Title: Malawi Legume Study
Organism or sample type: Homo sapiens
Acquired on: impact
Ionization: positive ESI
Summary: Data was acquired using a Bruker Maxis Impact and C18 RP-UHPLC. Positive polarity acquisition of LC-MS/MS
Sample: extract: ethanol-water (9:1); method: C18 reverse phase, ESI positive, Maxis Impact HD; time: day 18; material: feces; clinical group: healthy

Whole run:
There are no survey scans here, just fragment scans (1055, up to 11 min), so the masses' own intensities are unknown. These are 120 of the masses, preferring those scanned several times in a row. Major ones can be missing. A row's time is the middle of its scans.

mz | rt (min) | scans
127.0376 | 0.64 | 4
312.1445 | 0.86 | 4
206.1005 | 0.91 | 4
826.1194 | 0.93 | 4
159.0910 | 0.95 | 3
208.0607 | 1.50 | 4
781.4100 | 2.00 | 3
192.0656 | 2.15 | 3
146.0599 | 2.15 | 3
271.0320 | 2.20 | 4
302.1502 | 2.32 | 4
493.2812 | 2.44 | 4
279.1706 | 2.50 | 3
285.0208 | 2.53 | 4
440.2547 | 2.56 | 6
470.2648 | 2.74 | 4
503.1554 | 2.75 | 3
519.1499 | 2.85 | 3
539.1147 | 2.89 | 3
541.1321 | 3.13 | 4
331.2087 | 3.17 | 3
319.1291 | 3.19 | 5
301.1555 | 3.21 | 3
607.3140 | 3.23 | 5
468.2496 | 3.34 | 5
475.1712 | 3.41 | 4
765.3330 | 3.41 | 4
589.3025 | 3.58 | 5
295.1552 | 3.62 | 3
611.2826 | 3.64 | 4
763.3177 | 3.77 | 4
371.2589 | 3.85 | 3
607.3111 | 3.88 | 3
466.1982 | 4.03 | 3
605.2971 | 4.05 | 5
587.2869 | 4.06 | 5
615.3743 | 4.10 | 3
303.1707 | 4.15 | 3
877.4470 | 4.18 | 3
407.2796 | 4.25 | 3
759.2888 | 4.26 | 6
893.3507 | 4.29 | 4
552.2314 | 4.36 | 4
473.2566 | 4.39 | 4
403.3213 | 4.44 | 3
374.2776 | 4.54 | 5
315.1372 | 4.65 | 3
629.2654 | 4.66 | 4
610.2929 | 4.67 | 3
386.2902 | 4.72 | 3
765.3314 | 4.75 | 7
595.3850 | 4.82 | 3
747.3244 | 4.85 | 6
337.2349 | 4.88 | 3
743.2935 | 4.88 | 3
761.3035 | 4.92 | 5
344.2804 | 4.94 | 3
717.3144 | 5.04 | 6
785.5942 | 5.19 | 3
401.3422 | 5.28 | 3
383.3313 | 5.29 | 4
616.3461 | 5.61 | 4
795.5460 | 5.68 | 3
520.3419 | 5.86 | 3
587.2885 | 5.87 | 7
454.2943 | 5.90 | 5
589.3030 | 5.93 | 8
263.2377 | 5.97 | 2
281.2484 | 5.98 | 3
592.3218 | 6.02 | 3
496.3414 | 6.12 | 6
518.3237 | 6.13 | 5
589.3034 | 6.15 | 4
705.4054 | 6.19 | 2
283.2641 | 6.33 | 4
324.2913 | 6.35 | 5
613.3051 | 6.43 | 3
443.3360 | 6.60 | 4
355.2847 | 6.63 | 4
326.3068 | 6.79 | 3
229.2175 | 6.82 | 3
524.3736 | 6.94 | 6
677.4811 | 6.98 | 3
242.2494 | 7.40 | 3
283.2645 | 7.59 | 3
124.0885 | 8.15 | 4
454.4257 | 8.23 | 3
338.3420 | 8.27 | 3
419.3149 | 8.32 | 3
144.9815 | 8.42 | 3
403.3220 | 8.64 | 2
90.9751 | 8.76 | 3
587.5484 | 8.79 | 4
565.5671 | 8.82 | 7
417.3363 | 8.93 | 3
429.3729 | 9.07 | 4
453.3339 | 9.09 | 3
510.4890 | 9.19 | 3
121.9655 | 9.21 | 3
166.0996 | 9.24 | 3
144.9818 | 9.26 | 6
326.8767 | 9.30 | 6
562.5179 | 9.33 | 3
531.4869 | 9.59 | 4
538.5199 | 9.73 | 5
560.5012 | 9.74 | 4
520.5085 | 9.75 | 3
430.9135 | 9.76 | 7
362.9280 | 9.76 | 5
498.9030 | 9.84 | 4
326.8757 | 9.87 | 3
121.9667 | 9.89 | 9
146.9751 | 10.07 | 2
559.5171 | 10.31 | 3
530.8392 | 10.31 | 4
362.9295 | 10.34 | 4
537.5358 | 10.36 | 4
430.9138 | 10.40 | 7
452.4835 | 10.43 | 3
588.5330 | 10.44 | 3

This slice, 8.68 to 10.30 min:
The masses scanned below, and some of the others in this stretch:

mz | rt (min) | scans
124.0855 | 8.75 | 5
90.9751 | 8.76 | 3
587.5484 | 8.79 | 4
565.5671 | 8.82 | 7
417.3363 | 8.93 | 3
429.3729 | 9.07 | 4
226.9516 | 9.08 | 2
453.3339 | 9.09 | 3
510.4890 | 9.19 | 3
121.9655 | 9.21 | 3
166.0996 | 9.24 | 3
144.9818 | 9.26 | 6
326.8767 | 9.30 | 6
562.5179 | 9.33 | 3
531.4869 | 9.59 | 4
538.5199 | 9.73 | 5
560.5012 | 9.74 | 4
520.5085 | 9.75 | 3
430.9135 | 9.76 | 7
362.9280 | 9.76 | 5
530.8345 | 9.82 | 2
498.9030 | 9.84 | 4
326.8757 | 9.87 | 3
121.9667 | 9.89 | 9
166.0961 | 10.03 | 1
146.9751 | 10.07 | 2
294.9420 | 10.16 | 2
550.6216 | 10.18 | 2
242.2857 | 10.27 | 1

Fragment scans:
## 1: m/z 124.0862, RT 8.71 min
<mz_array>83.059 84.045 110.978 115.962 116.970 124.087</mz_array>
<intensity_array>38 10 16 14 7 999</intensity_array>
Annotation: The ion is C6H10N3+. A better scan would help confirm this.

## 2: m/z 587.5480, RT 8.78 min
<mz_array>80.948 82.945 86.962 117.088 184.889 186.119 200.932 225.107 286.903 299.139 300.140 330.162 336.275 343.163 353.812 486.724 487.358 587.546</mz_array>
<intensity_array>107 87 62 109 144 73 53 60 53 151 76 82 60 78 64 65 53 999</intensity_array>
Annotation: Tentative composition C36H72N2NaO2+. This ion alone may not settle the call.

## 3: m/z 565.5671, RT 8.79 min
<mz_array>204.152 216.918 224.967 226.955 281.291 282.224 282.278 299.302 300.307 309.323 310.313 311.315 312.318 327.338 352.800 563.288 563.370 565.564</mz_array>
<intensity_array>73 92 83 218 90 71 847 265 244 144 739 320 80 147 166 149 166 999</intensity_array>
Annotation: Tentative composition C36H73N2O2+.

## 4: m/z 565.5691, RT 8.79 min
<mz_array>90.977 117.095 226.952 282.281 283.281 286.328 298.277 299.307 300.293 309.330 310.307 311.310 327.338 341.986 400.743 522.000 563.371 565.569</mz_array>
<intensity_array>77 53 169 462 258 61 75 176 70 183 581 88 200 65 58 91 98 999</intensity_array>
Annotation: Tentative composition C36H73N2O2+.

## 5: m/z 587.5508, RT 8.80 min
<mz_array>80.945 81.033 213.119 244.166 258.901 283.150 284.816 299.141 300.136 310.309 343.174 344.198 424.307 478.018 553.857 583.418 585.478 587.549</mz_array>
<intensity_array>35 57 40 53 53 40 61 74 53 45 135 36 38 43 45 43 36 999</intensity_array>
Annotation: Tentative composition C36H72N2NaO2+. This ion alone may not settle the call.

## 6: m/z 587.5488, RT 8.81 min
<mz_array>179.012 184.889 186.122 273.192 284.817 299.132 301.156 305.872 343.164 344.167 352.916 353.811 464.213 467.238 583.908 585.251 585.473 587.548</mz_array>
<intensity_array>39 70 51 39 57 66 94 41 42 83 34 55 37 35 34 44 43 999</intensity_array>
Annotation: Tentative composition C36H72N2NaO2+. This ion alone may not settle the call.

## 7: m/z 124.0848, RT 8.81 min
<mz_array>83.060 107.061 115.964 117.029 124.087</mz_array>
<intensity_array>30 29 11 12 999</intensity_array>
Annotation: Tentative composition C6H10N3+.
Peak assignments: 83.060 C4H7N2+ (loss of C2H3N) | 107.061 C6H7N2+ (loss of NH3) | 124.087 C6H10N3+ precursor

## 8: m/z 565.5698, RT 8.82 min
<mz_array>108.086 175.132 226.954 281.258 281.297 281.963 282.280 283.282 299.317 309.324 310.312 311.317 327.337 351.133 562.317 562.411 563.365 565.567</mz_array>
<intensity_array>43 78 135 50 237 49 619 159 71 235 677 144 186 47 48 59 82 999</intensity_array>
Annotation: Tentatively N-[2-(hexadecanoylamino)ethyl]octadecanamide, CCCCCCCCCCCCCCCCCC(=O)NCCNC(=O)CCCCCCCCCCCCCCC or a related isomer (C36H72N2O2, [M+H]+).
Peak assignments: 281.258 C17H33N2O+ | 281.297 C18H37N2+ | 282.280 C18H36NO+ | 309.324 C20H41N2+ | 310.312 C20H40NO+ | 327.337 C20H43N2O+ | 565.567 C36H73N2O2+ precursor

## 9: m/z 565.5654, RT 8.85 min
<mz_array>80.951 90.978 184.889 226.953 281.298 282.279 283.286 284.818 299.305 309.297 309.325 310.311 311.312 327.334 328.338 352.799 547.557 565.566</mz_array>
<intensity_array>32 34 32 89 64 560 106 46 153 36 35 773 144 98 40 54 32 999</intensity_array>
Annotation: Tentatively N-[2-(hexadecanoylamino)ethyl]octadecanamide, CCCCCCCCCCCCCCCCCC(=O)NCCNC(=O)CCCCCCCCCCCCCCC or a related isomer (C36H72N2O2, [M+H]+). A better scan would help confirm this.
Peak assignments: 282.279 C18H36NO+ | 299.305 C18H39N2O+ | 309.325 C20H41N2+ | 310.311 C20H40NO+ | 547.557 C36H71N2O+ (loss of H2O) | 565.566 C36H73N2O2+ precursor

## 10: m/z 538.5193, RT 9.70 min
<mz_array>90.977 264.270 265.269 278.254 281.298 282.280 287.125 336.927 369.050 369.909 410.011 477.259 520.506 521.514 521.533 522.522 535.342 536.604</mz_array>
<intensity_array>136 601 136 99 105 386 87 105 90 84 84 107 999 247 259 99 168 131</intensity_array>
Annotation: Cer 18:1;O2/16:0, C34H67NO3, [M+H]+; ceramide by its class-specific fragments. Double-bond positions are not determined.
Peak assignments: 264.270 C18H34N+ | 282.280 C18H36NO+ | 520.506 C34H66NO2+ (loss of H2O)

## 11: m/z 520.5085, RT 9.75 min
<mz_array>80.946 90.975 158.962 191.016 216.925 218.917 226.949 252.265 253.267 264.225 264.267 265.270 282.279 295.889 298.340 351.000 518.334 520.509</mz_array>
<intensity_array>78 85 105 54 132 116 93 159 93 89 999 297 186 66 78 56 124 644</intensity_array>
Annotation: Comes out with scan 10, and together they fit one molecule, C34H67NO3, as [M+H]+ there and [M+H-H2O]+ here. That would make the ion C34H66NO2+.
Peak assignments: 264.267 C18H34N+ | 282.279 C18H36NO+ | 520.509 C34H66NO2+ precursor

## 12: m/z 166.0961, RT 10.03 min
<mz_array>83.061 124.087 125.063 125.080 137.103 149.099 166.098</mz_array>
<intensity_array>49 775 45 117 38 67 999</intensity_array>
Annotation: Likely formula C8H11N3O ([M+H]+, ion C8H12N3O+). Class: Organonitrogen compounds.
Possible structures for C8H11N3O [M+H]+ (probability): N-(4,6-dimethylpyrimidin-2-yl)acetamide, CC(=O)Nc1nc(C)cc(C)n1 0.05 | N-(2,5-dimethylpyrimidin-4-yl)acetamide, CC(=O)Nc1nc(C)ncc1C (in silico) 0.05 | something else 0.90
Peak assignments: 83.061 C4H7N2+ (loss of C4H5NO) | 124.087 C6H10N3+ (loss of C2H2O) | 166.098 C8H12N3O+ precursor

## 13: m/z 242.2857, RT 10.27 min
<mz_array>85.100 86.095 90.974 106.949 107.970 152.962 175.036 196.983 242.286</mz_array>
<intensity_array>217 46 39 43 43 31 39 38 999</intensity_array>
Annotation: The ion is C16H36N+. Class: Organonitrogen compounds.
Peak assignments: 85.100 C6H13+ (loss of C10H23N) | 86.095 C5H12N+ (loss of C11H24) | 242.286 C16H36N+ precursor

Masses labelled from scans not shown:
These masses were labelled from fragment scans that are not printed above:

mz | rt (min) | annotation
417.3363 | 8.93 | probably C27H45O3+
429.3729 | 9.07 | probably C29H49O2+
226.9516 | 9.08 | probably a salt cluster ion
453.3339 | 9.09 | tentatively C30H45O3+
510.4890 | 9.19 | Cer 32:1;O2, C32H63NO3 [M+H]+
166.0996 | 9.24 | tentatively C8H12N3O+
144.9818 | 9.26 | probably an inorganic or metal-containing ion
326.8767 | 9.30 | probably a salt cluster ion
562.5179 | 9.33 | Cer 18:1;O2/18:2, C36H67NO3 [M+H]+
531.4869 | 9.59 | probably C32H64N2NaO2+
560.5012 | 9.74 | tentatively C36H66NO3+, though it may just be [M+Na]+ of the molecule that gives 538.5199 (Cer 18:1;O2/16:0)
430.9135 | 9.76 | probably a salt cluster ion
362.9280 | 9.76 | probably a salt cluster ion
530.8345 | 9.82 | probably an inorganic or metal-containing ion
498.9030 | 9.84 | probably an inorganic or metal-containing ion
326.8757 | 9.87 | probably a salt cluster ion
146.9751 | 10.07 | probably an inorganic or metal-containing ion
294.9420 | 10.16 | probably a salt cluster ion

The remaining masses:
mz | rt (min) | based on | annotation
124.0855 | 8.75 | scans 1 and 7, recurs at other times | probably C6H10N3+ (perhaps background, or a peak's tail)
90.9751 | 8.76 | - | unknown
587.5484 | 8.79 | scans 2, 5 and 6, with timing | probably [M+Na]+ of the molecule that gives 565.5671 (tentatively N-[2-(hexadecanoylamino)ethyl]octadecanamide or an isomer), usually a lab contaminant
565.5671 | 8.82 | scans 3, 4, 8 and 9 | tentatively N-[2-(hexadecanoylamino)ethyl]octadecanamide or an isomer, C36H72N2O2 [M+H]+, usually a lab contaminant
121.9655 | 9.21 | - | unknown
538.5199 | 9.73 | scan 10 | Cer 18:1;O2/16:0, C34H67NO3 [M+H]+
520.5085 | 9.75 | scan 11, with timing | probably [M+H-H2O]+ of the molecule that gives 538.5199 (Cer 18:1;O2/16:0)
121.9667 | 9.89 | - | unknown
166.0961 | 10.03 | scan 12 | probably C8H11N3O [M+H]+
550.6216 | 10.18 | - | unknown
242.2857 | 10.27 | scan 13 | C16H36N+

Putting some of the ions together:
- At 8.82 min, 2 masses probably come from one molecule, tentatively N-[2-(hexadecanoylamino)ethyl]octadecanamide or an isomer (C36H72N2O2), usually a lab contaminant: 565.5671 [M+H]+ and 587.5484 [M+Na]+.
- At 9.73 min, 2 masses probably come from one molecule, Cer 18:1;O2/16:0 (C34H67NO3): 538.5199 [M+H]+ and 520.5085 [M+H-H2O]+.